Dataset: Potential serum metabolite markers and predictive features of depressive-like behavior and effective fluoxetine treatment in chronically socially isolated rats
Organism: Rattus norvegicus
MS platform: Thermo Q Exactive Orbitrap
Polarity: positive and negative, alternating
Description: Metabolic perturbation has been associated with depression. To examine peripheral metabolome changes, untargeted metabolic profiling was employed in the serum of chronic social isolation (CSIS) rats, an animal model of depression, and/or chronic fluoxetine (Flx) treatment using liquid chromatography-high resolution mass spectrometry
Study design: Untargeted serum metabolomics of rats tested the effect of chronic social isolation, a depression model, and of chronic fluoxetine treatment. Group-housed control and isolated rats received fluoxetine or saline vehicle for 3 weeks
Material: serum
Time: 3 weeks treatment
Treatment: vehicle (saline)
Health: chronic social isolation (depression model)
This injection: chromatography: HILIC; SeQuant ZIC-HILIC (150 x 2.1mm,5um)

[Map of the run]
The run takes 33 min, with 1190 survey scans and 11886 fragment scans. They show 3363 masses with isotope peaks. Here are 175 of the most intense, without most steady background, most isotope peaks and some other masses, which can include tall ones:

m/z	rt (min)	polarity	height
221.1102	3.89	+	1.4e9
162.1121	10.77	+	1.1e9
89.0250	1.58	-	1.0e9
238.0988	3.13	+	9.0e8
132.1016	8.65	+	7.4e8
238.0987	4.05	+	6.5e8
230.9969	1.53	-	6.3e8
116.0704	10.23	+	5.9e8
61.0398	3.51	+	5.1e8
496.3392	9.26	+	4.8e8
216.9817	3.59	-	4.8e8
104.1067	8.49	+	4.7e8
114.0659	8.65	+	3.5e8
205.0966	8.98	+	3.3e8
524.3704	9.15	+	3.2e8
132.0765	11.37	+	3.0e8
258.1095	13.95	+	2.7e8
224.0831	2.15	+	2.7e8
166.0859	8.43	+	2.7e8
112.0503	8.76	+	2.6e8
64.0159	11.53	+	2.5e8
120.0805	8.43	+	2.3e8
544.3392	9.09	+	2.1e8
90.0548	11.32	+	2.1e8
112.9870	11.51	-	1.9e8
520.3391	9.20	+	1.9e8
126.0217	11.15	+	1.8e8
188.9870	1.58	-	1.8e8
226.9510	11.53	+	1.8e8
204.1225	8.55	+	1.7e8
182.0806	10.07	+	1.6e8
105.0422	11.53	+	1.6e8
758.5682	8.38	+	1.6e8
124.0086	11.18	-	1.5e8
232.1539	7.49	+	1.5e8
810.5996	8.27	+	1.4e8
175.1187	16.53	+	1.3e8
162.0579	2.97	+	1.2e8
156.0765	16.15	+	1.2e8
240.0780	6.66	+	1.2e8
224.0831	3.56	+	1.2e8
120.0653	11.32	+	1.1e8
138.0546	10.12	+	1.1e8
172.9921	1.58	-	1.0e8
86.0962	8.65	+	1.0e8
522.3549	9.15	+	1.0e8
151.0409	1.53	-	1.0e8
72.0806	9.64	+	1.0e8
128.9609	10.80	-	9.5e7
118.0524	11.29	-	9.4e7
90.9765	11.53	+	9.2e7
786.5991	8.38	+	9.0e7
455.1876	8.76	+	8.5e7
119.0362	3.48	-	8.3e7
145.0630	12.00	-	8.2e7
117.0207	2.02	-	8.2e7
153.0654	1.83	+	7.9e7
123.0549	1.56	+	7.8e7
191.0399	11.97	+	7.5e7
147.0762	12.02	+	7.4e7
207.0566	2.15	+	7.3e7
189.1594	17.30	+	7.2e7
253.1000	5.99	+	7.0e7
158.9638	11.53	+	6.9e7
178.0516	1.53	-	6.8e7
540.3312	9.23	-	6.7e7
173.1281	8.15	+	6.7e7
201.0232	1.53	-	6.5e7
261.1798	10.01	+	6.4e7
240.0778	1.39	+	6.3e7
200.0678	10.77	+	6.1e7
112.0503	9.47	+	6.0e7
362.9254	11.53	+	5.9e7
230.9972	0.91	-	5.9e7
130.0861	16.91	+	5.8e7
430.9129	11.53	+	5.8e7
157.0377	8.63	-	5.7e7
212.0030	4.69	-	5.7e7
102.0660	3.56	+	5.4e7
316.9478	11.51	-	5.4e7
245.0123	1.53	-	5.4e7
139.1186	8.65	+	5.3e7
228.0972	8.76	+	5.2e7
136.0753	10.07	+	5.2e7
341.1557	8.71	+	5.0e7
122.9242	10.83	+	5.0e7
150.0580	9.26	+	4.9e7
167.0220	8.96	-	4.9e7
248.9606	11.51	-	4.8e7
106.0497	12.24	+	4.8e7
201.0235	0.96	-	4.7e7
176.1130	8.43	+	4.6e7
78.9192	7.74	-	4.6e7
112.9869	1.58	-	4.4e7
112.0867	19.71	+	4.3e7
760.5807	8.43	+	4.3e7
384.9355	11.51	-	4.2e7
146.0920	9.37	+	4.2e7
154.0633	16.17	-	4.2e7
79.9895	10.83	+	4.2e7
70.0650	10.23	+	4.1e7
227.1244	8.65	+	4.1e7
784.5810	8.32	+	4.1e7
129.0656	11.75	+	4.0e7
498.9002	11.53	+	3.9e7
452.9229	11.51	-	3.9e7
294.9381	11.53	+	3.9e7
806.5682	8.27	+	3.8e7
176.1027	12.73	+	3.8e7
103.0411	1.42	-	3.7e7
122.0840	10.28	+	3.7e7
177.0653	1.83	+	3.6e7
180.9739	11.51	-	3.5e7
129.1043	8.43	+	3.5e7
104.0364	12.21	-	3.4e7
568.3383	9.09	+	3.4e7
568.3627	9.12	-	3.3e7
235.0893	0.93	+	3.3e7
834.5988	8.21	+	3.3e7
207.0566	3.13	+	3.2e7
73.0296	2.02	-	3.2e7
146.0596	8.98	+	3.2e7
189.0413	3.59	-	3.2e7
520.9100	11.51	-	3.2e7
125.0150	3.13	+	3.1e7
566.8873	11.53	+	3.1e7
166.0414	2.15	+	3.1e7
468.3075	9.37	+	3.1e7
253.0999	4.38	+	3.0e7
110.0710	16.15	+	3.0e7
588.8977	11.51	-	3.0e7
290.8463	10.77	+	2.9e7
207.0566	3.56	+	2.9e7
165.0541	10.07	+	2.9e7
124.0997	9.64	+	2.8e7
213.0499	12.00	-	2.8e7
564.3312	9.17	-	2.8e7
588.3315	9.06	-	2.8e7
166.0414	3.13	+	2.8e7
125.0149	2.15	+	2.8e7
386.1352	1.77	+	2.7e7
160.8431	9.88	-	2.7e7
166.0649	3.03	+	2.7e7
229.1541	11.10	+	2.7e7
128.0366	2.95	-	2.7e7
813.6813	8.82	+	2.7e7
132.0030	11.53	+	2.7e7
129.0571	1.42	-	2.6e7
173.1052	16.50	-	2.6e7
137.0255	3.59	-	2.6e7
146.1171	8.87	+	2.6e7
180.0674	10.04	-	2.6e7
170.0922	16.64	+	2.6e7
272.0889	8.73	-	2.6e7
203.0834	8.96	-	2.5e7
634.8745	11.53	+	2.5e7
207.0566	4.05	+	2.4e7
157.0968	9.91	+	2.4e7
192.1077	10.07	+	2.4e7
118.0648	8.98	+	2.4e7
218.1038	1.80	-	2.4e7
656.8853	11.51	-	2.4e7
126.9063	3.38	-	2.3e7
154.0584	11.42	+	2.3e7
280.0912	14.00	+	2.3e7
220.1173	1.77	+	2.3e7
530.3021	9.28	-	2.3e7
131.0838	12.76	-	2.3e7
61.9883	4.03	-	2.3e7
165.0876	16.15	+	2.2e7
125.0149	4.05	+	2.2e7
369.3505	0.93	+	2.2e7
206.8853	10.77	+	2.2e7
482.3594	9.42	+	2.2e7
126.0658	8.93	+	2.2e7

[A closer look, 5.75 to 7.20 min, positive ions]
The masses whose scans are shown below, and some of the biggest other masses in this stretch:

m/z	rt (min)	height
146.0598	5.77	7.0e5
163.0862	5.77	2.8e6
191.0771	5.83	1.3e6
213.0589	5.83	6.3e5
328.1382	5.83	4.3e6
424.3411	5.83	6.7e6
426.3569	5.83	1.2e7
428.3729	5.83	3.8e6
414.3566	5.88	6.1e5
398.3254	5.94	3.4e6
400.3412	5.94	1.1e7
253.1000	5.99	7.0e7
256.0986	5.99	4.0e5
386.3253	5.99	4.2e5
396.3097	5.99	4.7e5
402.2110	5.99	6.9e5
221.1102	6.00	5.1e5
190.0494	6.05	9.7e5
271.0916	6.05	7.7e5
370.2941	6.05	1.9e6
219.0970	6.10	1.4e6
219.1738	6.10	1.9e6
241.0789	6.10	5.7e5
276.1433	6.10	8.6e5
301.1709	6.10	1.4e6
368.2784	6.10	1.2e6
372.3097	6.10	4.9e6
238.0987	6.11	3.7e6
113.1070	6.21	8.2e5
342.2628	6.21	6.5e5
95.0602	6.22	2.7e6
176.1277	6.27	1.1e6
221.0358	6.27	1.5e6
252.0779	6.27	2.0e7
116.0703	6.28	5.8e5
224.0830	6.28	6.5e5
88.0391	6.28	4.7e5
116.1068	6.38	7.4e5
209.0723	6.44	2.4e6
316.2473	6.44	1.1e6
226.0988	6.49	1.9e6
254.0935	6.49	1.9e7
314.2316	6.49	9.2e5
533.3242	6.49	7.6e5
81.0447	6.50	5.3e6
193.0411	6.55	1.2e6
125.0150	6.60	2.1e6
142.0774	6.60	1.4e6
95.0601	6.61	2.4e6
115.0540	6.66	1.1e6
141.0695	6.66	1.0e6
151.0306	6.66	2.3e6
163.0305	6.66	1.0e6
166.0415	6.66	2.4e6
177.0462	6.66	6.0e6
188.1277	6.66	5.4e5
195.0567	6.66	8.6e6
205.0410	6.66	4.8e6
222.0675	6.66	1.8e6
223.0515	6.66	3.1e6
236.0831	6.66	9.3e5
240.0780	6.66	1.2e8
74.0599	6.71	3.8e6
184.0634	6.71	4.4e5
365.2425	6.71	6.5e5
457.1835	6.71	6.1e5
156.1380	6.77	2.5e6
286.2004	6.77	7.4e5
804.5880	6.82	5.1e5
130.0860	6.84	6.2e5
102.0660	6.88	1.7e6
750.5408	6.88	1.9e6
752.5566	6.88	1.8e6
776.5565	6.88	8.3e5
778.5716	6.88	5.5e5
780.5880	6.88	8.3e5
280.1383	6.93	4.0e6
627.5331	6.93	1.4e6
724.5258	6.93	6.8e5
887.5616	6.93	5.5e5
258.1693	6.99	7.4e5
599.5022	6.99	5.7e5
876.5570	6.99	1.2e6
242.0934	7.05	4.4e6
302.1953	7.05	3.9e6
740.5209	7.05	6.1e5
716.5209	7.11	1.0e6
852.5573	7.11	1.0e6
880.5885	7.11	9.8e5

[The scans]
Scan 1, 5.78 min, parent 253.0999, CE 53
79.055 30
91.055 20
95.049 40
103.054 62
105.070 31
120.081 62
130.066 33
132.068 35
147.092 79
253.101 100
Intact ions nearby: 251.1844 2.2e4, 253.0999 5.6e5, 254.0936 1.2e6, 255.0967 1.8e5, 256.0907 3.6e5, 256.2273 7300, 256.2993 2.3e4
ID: Ion C12H17N2O2S+, likely [M+H]+ of C12H16N2O2S; structure open. (p = 0.98). Class: Benzene and substituted derivatives.
Annotated peaks:
  m/z 79.055 C6H7+
  m/z 91.055 C7H7+
  m/z 95.049 C6H7O+
  m/z 103.054 C8H7+
  m/z 105.070 C8H9+
  m/z 120.081 C8H10N+
  m/z 130.066 C9H8N+
  m/z 132.068 C8H8N2+•
  m/z 147.092 C9H11N2+
  m/z 253.101 precursor

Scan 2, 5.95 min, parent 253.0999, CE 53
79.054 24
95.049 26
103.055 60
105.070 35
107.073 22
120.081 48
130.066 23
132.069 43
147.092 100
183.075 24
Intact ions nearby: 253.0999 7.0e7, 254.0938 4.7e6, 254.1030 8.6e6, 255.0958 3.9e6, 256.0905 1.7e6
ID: Ion C12H17N2O2S+, likely [M+H]+ of C12H16N2O2S; structure open. (p = 0.96). Class: Benzene and substituted derivatives.
Annotated peaks:
  m/z 79.054 C6H7+
  m/z 95.049 C6H7O+
  m/z 103.055 C8H7+
  m/z 105.070 C8H9+
  m/z 107.073 C7H9N+•
  m/z 120.081 C8H10N+
  m/z 130.066 C9H8N+
  m/z 132.069 C8H8N2+•
  m/z 147.092 C9H11N2+

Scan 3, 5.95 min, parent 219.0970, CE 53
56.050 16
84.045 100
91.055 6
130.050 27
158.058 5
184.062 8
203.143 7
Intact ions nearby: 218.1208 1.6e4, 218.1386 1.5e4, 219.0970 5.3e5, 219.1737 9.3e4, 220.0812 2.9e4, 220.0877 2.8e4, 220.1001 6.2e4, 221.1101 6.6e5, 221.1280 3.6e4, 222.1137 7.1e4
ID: Ion C8H15N2O5+, likely [M+H]+ of C8H14N2O5; structure open. (p = 0.99).
Annotated peaks:
  m/z 56.050 C3H6N+
  m/z 84.045 C4H6NO+
  m/z 91.055 C7H7+
  m/z 130.050 C5H8NO3+ loss of C3H7NO2
  m/z 184.062 C8H10NO4+ loss of H2O + NH3

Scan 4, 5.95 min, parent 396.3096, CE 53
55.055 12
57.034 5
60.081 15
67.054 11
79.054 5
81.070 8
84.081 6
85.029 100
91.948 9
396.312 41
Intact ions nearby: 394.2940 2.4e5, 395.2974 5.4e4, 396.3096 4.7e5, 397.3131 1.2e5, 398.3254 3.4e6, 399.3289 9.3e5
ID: Composition C23H42NO4+; not identified further. (p = 1.00). Class: Fatty Acyls.
Annotated peaks:
  m/z 55.055 C4H7+
  m/z 57.034 C3H5O+
  m/z 60.081 C3H10N+
  m/z 67.054 C5H7+
  m/z 79.054 C6H7+
  m/z 81.070 C6H9+
  m/z 84.081 C5H10N+
  m/z 85.029 C4H5O2+
  m/z 396.312 precursor

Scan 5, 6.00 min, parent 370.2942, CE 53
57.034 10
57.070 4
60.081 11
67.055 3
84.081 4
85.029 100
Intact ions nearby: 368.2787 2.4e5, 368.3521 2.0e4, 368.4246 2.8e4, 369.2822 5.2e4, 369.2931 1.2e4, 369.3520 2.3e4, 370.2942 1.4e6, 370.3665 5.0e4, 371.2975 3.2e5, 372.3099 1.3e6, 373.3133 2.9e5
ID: Composition C21H40NO4+; not identified further. (p = 1.00). Class: Fatty Acyls.
Annotated peaks:
  m/z 57.034 C3H5O+
  m/z 60.081 C3H10N+
  m/z 85.029 C4H5O2+

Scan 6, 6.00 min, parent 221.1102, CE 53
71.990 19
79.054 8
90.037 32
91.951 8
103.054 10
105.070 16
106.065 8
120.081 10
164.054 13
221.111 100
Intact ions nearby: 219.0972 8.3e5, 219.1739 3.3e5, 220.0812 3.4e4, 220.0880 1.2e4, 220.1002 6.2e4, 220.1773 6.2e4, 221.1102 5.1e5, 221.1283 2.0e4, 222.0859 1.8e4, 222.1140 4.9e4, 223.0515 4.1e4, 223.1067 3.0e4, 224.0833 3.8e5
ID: C12H16N2S, [M+H]+: Xylazine or an isomer (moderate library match). Cc1cccc(C)c1NC1=NCCCS1.
Annotated peaks:
  m/z 71.990 C2H2NS+
  m/z 90.037 C3H8NS+
  m/z 103.054 C8H7+
  m/z 105.070 C8H9+
  m/z 106.065 C7H8N+
  m/z 120.081 C8H10N+
  m/z 164.054 C9H10NS+ loss of C3H7N
  m/z 221.111 precursor

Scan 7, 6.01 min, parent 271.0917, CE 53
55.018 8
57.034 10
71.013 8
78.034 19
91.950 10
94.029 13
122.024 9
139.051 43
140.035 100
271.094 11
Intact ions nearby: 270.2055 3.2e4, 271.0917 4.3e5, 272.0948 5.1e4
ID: Ion C11H15N2O6+, likely [M+H]+ of C11H14N2O6; structure open. (p = 0.81).
Candidates for C11H14N2O6 [M+H]+, with the chance of each:
  1 Beta-ribofuranosylpyridin-4-one 3-carboxamide, NC(=O)c1cn(C2OC(CO)C(O)C2O)ccc1=O 13%
  NC(=O)c1cccn(C2OC(CO)C(O)C2O)c1=O 6%
  something else 81%
Annotated peaks:
  m/z 55.018 C3H3O+
  m/z 57.034 C3H5O+
  m/z 71.013 C3H3O2+
  m/z 78.034 C5H4N+
  m/z 94.029 C5H4NO+
  m/z 122.024 C6H4NO2+
  m/z 139.051 C6H7N2O2+
  m/z 140.035 C6H6NO3+
  m/z 271.094 precursor

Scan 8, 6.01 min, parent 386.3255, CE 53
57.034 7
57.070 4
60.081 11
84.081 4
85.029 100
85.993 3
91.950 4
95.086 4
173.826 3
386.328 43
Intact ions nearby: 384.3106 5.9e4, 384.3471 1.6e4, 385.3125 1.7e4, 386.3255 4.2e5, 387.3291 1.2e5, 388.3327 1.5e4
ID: Composition C22H44NO4+; not identified further. (p = 1.00).
Annotated peaks:
  m/z 57.034 C3H5O+
  m/z 60.081 C3H10N+
  m/z 84.081 C5H10N+
  m/z 85.029 C4H5O2+
  m/z 386.328 precursor

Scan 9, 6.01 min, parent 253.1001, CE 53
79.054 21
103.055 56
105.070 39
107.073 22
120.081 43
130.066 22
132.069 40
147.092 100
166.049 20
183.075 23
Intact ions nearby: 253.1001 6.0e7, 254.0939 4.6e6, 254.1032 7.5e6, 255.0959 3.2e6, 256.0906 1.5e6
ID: Ion C12H17N2O2S+, likely [M+H]+ of C12H16N2O2S; structure open. (p = 0.96). Class: Benzene and substituted derivatives.
Annotated peaks:
  m/z 79.054 C6H7+
  m/z 103.055 C8H7+
  m/z 105.070 C8H9+
  m/z 107.073 C7H9N+•
  m/z 120.081 C8H10N+
  m/z 130.066 C9H8N+
  m/z 132.069 C8H8N2+•
  m/z 147.092 C9H11N2+

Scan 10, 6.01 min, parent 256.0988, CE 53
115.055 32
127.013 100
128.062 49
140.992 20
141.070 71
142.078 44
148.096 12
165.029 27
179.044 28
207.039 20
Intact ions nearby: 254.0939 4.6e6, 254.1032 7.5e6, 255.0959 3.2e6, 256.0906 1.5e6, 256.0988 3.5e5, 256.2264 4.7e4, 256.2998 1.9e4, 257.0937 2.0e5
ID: No confident formula. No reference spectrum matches. The spectrum may be mixed.

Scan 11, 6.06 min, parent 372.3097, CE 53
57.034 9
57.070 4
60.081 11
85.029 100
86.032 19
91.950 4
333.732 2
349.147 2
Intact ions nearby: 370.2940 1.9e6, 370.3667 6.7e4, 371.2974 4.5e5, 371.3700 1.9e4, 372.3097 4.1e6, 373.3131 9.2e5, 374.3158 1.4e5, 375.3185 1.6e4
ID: [M+H]+ of CAR 14:0, C21H41NO4; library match, given at the level the spectrum supports.
Annotated peaks:
  m/z 57.034 C3H5O+
  m/z 57.070 C4H9+
  m/z 60.081 C3H10N+
  m/z 85.029 C4H5O2+

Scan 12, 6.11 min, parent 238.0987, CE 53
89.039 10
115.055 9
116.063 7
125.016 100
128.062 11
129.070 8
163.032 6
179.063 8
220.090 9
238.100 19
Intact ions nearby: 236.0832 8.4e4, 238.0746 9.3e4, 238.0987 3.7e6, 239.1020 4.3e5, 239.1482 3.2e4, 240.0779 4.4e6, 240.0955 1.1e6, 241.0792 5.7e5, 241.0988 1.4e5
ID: [M+H]+ of Ketamine (C13H16ClNO); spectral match. CNC1(c2ccccc2Cl)CCCCC1=O.
Annotated peaks:
  m/z 89.039 C7H5+
  m/z 115.055 C9H7+
  m/z 125.016 C7H6Cl+ chlorobenzyl
  m/z 128.062 C10H8+•
  m/z 129.070 C10H9+
  m/z 163.032 C10H8Cl+ loss of C3H9NO
  m/z 238.100 precursor

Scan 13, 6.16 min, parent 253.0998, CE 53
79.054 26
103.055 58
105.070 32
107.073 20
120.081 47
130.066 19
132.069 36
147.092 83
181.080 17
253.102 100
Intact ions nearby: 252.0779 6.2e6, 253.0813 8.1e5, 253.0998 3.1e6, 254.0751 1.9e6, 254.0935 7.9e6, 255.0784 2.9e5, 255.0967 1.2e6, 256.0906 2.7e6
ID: Ion C12H17N2O2S+, likely [M+H]+ of C12H16N2O2S; structure open. (p = 0.92). Class: Benzene and substituted derivatives.
Annotated peaks:
  m/z 79.054 C6H7+
  m/z 103.055 C8H7+
  m/z 105.070 C8H9+
  m/z 107.073 C7H9N+•
  m/z 120.081 C8H10N+
  m/z 130.066 C9H8N+
  m/z 132.069 C8H8N2+•
  m/z 147.092 C9H11N2+
  m/z 181.080 C9H13N2S+ loss of C3H4O2
  m/z 253.102 precursor

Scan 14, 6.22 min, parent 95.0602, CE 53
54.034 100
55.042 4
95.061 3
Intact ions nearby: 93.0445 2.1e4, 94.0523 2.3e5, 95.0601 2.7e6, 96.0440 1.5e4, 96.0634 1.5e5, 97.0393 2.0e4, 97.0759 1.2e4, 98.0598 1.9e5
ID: Composition C5H7N2+; not identified further. (p = 1.00).
Annotated peaks:
  m/z 54.034 C3H4N+ loss of C2H3N
  m/z 95.061 precursor

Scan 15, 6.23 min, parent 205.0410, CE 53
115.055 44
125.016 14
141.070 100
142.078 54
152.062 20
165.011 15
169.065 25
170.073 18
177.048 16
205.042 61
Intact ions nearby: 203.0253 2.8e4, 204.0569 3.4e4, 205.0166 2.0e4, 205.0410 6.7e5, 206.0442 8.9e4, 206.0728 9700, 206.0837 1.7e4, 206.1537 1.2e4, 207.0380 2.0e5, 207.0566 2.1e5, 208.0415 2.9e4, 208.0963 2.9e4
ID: Composition C12H10ClO+; not identified further. (p = 0.99).
Candidates, with the chance of each:
  Clc1ccccc1C=Cc1ccco1 as [M+H]+ (in silico) 13%
  1-(7-chloro-1-benzofuran-2-yl)but-3-en-1-ol, C=CCC(O)c1cc2cccc(Cl)c2o1 as [M+H-H2O]+ 9%
  2-[(E)-2-(4-chlorophenyl)ethenyl]furan, Clc1ccc(C=Cc2ccco2)cc1 as [M+H]+ 8%
  (7-chloro-1-benzofuran-2-yl)-cyclopropylmethanol, OC(c1cc2cccc(Cl)c2o1)C1CC1 as [M+H-H2O]+ 7%
  something else 63%
Annotated peaks:
  m/z 115.055 C9H7+ loss of C3H3ClO
  m/z 125.016 C7H6Cl+ loss of C5H4O
  m/z 141.070 C11H9+ loss of CHClO
  m/z 142.078 C11H10+•
  m/z 152.062 C12H8+•
  m/z 165.011 C9H6ClO+ loss of C3H4
  m/z 169.065 C12H9O+ loss of HCl
  m/z 170.073 C12H10O+•
  m/z 177.048 C11H10Cl+ loss of CO
  m/z 205.042 precursor

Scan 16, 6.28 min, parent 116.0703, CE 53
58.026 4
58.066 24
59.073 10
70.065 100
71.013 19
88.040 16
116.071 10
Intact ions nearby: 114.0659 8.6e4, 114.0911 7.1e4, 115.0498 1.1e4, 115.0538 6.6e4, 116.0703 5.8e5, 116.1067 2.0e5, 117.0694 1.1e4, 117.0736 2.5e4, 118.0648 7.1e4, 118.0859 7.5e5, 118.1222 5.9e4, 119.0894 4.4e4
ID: Ion C5H10NO2+, likely [M+H]+ of C5H9NO2; structure open. (p = 0.86). Class: Carboxylic acids and derivatives.
Candidates for C5H9NO2 [M+H]+, with the chance of each:
  Proline, O=C(O)C1CCCN1 40%
  something else 60%
Annotated peaks:
  m/z 58.066 C3H8N+ loss of C2H2O2
  m/z 70.065 C4H8N+ loss of CH2O2
  m/z 71.013 C3H3O2+ loss of C2H7N
  m/z 88.040 C3H6NO2+ loss of C2H4
  m/z 116.071 precursor

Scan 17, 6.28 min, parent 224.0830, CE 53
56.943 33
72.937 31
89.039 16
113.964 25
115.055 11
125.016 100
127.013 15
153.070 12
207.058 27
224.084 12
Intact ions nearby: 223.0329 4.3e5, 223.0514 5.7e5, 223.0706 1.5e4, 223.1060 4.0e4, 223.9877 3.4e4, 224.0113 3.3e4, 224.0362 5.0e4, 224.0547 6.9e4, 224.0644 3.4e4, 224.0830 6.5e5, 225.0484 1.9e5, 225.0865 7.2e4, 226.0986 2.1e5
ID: Composition C12H15ClNO+; not identified further. (p = 1.00). Class: Benzene and substituted derivatives.
Annotated peaks:
  m/z 89.039 C7H5+
  m/z 115.055 C9H7+
  m/z 125.016 C7H6Cl+ loss of C5H9NO
  m/z 207.058 C12H12ClO+ loss of NH3
  m/z 224.084 precursor

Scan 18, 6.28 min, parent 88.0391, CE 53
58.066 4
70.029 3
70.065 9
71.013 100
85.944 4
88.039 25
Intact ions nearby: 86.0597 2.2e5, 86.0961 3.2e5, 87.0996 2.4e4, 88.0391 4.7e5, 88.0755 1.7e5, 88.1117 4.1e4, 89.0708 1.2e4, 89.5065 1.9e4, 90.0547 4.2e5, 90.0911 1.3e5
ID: Composition C3H6NO2+; not identified further. (p = 1.00).
Annotated peaks:
  m/z 71.013 C3H3O2+ loss of NH3
  m/z 88.039 precursor

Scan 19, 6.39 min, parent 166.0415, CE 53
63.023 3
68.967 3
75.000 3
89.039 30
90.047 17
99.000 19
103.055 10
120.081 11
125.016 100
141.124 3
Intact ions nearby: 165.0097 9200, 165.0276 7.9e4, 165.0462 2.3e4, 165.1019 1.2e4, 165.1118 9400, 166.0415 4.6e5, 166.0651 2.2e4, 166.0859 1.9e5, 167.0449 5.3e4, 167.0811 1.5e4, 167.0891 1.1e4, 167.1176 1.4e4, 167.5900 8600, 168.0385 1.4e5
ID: Composition C9H9ClN+; not identified further. (p = 0.99). Class: Benzene and substituted derivatives.
Annotated peaks:
  m/z 89.039 C7H5+ loss of C2H4ClN
  m/z 90.047 C7H6+•
  m/z 99.000 C5H4Cl+ loss of C4H5N
  m/z 103.055 C8H7+ loss of CH2ClN
  m/z 125.016 C7H6Cl+ loss of C2H3N

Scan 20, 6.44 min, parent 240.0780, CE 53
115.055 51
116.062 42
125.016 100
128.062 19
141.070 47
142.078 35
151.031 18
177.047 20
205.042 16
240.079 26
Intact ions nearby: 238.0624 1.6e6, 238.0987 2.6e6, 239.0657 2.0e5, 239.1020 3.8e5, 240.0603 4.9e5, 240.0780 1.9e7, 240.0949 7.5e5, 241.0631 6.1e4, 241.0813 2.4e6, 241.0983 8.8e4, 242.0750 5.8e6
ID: Composition C12H15ClNO2+; not identified further. (p = 1.00). Class: Benzene and substituted derivatives.
Annotated peaks:
  m/z 115.055 C9H7+
  m/z 116.062 C9H8+•
  m/z 125.016 C7H6Cl+
  m/z 128.062 C10H8+•
  m/z 141.070 C11H9+
  m/z 142.078 C11H10+•
  m/z 151.031 C9H8Cl+ loss of C3H7NO2
  m/z 177.047 C11H10Cl+ loss of CH5NO2
  m/z 205.042 C12H10ClO+ loss of H2O + NH3
  m/z 240.079 precursor

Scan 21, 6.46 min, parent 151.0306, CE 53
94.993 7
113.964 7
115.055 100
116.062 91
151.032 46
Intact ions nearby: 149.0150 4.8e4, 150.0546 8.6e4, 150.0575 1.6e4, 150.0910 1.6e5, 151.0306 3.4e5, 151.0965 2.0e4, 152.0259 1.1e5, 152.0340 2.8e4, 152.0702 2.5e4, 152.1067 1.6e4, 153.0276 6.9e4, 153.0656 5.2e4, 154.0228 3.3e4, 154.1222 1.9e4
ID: Composition C9H8Cl+; not identified further. Possibly formed in the source. (p = 0.99).
Annotated peaks:
  m/z 115.055 C9H7+ loss of HCl
  m/z 116.062 C9H8+•
  m/z 151.032 precursor

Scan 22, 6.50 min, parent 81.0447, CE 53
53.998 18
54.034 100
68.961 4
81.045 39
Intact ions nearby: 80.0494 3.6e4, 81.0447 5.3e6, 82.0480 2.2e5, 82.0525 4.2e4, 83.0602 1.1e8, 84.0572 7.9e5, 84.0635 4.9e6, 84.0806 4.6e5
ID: Ion C4H5N2+, likely [M+H]+ of C4H4N2; structure open. (p = 0.95).
Candidates for C4H4N2 [M+H]+, with the chance of each:
  Pyrimidine, c1cncnc1 41%
  Pyrazine, c1cnccn1 26%
  Pyridazine, c1ccnnc1 9%
  something else 24%
Annotated peaks:
  m/z 54.034 C3H4N+ loss of HCN
  m/z 81.045 precursor

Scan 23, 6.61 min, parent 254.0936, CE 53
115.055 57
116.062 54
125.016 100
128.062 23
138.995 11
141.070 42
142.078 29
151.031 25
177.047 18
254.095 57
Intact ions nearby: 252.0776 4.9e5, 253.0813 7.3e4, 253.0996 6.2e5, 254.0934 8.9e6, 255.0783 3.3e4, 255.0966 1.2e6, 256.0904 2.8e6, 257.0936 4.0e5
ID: Composition C13H17ClNO2+; not identified further. (p = 0.97).
Annotated peaks:
  m/z 115.055 C9H7+
  m/z 116.062 C9H8+•
  m/z 125.016 C7H6Cl+
  m/z 128.062 C10H8+•
  m/z 138.995 C7H4ClO+
  m/z 141.070 C11H9+
  m/z 142.078 C11H10+•
  m/z 151.031 C9H8Cl+
  m/z 177.047 C11H10Cl+ loss of C2H7NO2
  m/z 254.095 precursor

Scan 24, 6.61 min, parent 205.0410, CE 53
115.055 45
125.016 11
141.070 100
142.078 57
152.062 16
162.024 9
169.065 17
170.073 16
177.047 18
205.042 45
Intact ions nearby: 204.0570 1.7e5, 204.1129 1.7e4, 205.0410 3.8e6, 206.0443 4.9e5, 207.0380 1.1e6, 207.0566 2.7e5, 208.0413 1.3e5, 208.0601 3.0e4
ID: Composition C12H10ClO+; not identified further. Possibly formed in the source. (p = 0.99).
Annotated peaks:
  m/z 115.055 C9H7+ loss of C3H3ClO
  m/z 125.016 C7H6Cl+ loss of C5H4O
  m/z 141.070 C11H9+ loss of CHClO
  m/z 142.078 C11H10+•
  m/z 152.062 C12H8+•
  m/z 169.065 C12H9O+ loss of HCl
  m/z 170.073 C12H10O+•
  m/z 177.047 C11H10Cl+ loss of CO
  m/z 205.042 precursor

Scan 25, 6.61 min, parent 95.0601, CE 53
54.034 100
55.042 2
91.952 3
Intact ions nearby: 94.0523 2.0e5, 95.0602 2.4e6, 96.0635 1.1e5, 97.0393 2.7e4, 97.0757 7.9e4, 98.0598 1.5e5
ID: Composition C5H7N2+; not identified further. (p = 1.00).
Annotated peaks:
  m/z 54.034 C3H4N+ loss of C2H3N

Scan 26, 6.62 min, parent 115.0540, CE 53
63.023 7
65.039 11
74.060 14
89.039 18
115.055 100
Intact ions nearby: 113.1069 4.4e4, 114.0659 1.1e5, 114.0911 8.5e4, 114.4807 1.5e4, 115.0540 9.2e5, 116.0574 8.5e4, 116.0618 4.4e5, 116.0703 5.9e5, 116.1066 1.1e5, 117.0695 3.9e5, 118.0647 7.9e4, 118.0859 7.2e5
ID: Composition C9H7+; not identified further. (p = 0.99).
Annotated peaks:
  m/z 63.023 C5H3+ loss of C4H4
  m/z 65.039 C5H5+ loss of C4H2
  m/z 89.039 C7H5+ loss of C2H2
  m/z 115.055 precursor

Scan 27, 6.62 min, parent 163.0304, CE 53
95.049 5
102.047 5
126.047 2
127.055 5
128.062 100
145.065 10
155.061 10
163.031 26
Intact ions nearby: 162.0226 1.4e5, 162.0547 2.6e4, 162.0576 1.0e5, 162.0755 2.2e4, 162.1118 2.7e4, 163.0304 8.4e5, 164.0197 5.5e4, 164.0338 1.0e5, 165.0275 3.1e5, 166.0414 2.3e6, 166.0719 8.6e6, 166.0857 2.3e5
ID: Composition C10H8Cl+; not identified further. Possibly formed in the source. (p = 0.99).
Annotated peaks:
  m/z 127.055 C10H7+ loss of HCl
  m/z 128.062 C10H8+•
  m/z 163.031 precursor

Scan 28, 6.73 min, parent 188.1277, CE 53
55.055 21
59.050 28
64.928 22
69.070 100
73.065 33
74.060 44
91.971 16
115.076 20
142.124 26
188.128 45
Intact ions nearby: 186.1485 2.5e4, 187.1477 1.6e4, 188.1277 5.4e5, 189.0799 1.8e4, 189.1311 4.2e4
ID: Composition C9H18NO3+; not identified further. (p = 0.99).
Annotated peaks:
  m/z 55.055 C4H7+
  m/z 59.050 C3H7O+
  m/z 69.070 C5H9+
  m/z 73.065 C4H9O+
  m/z 74.060 C3H8NO+
  m/z 115.076 C6H11O2+ loss of C3H7NO
  m/z 142.124 C8H16NO+ loss of CH2O2
  m/z 188.128 precursor

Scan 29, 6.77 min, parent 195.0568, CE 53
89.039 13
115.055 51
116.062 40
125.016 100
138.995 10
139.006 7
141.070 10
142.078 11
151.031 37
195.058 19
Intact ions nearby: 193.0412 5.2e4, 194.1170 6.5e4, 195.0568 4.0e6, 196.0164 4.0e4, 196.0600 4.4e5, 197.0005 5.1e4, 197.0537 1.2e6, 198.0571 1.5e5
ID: Composition C11H12ClO+; not identified further. (p = 0.99).
Annotated peaks:
  m/z 89.039 C7H5+
  m/z 115.055 C9H7+ loss of C2H5ClO
  m/z 116.062 C9H8+•
  m/z 125.016 C7H6Cl+ loss of C4H6O
  m/z 138.995 C7H4ClO+ loss of C4H8
  m/z 141.070 C11H9+
  m/z 142.078 C11H10+•
  m/z 151.031 C9H8Cl+ loss of C2H4O
  m/z 195.058 precursor

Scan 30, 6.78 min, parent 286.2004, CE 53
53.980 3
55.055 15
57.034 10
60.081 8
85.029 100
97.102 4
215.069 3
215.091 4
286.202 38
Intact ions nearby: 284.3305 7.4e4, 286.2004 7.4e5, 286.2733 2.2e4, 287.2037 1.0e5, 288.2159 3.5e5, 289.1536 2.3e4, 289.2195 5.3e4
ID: Composition C15H28NO4+; not identified further. (p = 1.00).
Annotated peaks:
  m/z 55.055 C4H7+
  m/z 57.034 C3H5O+
  m/z 60.081 C3H10N+
  m/z 85.029 C4H5O2+
  m/z 97.102 C7H13+
  m/z 286.202 precursor

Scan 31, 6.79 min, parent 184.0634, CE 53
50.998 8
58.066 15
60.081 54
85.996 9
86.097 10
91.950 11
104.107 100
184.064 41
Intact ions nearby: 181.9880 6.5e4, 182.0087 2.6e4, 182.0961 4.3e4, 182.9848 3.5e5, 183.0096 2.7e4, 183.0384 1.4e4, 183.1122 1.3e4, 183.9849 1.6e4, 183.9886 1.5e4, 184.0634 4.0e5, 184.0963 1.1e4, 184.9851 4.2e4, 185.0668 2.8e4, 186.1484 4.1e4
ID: Composition C5H14NO4S+; not identified further. (p = 1.00). Class: Organic sulfuric acids and derivatives.
Annotated peaks:
  m/z 58.066 C3H8N+
  m/z 60.081 C3H10N+
  m/z 86.097 C5H12N+ loss of H2O4S
  m/z 104.107 C5H14NO+ loss of SO3
  m/z 184.064 precursor

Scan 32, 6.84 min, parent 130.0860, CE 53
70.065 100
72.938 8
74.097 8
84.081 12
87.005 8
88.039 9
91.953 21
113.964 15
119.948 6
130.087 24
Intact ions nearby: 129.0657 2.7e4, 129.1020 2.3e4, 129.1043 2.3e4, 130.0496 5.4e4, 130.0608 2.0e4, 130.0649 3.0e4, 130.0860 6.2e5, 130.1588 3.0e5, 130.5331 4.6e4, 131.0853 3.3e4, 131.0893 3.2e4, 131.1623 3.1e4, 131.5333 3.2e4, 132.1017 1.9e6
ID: Ion C6H12NO2+, likely [M+H]+ of C6H11NO2; structure open. (p = 0.92).
Candidates for C6H11NO2 [M+H]+, with the chance of each:
  3-iminohexanoic acid, CCCC(=N)CC(=O)O 5%
  O=C(O)CC1CCCN1 5%
  something else 90%
Annotated peaks:
  m/z 70.065 C4H8N+ loss of C2H4O2
  m/z 74.097 C4H12N+ loss of C2O2
  m/z 84.081 C5H10N+ loss of CH2O2
  m/z 88.039 C3H6NO2+ loss of C3H6
  m/z 130.087 precursor

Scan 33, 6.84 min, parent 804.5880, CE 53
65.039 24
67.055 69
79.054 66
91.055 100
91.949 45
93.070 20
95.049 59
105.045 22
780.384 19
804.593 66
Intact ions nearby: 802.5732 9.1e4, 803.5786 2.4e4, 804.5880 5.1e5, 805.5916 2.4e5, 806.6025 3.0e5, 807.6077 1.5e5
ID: No confident formula. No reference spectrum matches.

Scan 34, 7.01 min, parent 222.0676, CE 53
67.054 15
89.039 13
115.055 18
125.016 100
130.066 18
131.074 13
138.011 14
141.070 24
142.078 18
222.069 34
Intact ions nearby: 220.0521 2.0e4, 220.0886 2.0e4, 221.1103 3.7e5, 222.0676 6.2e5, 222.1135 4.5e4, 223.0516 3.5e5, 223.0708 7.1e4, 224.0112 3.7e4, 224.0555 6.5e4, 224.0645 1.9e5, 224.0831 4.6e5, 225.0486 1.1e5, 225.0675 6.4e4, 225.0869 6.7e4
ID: Composition C12H13ClNO+; not identified further. (p = 0.94).
Annotated peaks:
  m/z 67.054 C5H7+
  m/z 89.039 C7H5+
  m/z 115.055 C9H7+
  m/z 125.016 C7H6Cl+ loss of C5H7NO
  m/z 130.066 C9H8N+ loss of C3H5ClO
  m/z 131.074 C9H9N+•
  m/z 138.011 C7H5ClN+ loss of C5H8O
  m/z 141.070 C11H9+ loss of CH4ClNO
  m/z 142.078 C11H10+•
  m/z 222.069 precursor

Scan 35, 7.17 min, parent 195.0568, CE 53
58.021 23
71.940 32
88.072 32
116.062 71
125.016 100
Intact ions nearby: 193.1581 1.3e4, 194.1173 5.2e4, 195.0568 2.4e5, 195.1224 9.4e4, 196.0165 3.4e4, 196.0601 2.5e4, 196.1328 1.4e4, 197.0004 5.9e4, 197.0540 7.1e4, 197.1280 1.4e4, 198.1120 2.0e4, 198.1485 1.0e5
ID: Composition C11H12ClO+; not identified further. A better scan would help confirm this. (p = 0.97).
Candidates for C11H13ClO2 [M+H-H2O]+, with the chance of each:
  2-(4-chlorophenyl)oxan-2-ol, OC1(c2ccc(Cl)cc2)CCCCO1 28%
  5-(4-chlorophenyl)pentanoic acid, O=C(O)CCCCc1ccc(Cl)cc1 3%
  something else 69%
Annotated peaks:
  m/z 116.062 C9H8+•
  m/z 125.016 C7H6Cl+ loss of C4H6O

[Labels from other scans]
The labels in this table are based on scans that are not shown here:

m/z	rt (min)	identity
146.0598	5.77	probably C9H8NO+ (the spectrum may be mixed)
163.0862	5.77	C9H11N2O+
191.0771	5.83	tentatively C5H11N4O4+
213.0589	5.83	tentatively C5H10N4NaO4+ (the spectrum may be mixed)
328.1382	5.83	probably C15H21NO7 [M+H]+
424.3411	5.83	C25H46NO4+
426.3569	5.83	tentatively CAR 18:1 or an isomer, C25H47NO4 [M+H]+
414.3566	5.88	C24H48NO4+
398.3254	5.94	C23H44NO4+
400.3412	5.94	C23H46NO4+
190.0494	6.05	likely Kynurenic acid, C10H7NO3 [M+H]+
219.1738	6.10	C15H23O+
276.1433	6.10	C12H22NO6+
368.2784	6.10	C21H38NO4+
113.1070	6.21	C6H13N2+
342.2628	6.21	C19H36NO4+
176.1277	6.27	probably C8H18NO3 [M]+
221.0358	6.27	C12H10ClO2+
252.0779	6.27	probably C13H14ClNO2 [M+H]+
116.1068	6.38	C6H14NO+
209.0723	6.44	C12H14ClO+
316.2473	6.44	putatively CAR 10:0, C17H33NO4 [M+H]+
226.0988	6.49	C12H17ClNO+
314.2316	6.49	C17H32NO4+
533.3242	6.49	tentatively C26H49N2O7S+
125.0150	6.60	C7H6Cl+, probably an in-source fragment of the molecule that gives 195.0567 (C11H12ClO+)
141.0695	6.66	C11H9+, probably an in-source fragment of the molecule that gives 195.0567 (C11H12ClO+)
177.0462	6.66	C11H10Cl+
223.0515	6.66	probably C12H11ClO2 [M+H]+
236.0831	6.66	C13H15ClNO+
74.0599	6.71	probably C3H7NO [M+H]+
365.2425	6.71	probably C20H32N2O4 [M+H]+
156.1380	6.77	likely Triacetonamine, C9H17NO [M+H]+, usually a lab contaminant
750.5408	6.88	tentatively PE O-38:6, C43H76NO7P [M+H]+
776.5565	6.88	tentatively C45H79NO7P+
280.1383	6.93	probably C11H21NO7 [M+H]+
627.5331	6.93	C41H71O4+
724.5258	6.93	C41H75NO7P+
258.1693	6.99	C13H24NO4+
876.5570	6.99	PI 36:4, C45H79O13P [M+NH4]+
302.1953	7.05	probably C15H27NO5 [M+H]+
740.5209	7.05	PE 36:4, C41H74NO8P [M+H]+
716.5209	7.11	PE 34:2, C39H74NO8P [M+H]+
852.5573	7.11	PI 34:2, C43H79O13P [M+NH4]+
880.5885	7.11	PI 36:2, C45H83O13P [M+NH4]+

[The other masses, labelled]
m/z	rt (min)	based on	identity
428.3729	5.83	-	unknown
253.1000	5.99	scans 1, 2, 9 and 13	probably C12H16N2O2S [M+H]+
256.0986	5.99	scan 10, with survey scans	probably an isotope peak of 253.1000
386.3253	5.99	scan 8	C22H44NO4+
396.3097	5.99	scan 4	C23H42NO4+
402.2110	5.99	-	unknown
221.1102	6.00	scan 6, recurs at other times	tentatively Xylazine or an isomer, C12H16N2S [M+H]+ (perhaps background, or a peak's tail)
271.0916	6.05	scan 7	probably C11H14N2O6 [M+H]+
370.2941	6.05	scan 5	C21H40NO4+
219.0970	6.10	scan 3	probably C8H14N2O5 [M+H]+
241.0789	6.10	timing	probably [M+Na]+ of the molecule that gives 219.0970 (C8H14N2O5)
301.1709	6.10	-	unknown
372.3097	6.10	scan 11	putatively CAR 14:0, C21H41NO4 [M+H]+
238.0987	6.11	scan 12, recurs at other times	putatively Ketamine, C13H16ClNO [M+H]+ (perhaps background, or a peak's tail)
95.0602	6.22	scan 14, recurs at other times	C5H7N2+ (perhaps background, or a peak's tail)
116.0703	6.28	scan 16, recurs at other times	probably C5H9NO2 [M+H]+ (perhaps background, or a peak's tail)
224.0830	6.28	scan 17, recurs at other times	C12H15ClNO+ (perhaps background, or a peak's tail)
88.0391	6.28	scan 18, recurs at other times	C3H6NO2+ (perhaps background, or a peak's tail)
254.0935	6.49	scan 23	C13H17ClNO2+
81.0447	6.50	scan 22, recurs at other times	probably C4H4N2 [M+H]+ (perhaps background, or a peak's tail)
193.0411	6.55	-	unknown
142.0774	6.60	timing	probably an in-source fragment of the molecule that gives 195.0567 (C11H12ClO+)
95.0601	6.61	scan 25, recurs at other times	C5H7N2+ (perhaps background, or a peak's tail)
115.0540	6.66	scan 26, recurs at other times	C9H7+ (perhaps background, or a peak's tail)
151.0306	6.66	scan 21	C9H8Cl+
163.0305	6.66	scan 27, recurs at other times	C10H8Cl+ (perhaps background, or a peak's tail)
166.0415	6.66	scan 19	C9H9ClN+
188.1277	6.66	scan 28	C9H18NO3+
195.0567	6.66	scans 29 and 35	C11H12ClO+
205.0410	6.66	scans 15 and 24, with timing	probably [M+H-H2O]+ of the molecule that gives 223.0515 (C12H11ClO2)
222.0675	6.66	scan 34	C12H13ClNO+
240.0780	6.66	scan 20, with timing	probably [M+NH4]+ of the molecule that gives 223.0515 (C12H11ClO2)
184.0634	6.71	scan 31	C5H14NO4S+
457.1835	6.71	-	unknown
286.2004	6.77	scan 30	C15H28NO4+
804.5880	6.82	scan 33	unknown
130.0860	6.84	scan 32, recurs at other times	probably C6H11NO2 [M+H]+ (perhaps background, or a peak's tail)
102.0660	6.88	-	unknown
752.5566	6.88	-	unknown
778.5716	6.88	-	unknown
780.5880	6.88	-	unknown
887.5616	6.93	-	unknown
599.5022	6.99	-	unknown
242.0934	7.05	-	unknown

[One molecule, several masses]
- At 6.10 min, 2 masses probably come from one molecule, C8H14N2O5: 219.0970 [M+H]+ and 241.0789 [M+Na]+.
- At 6.66 min, 3 masses probably come from one molecule, C12H11ClO2: 223.0515 [M+H]+, 240.0780 [M+NH4]+ and 205.0410 [M+H-H2O]+.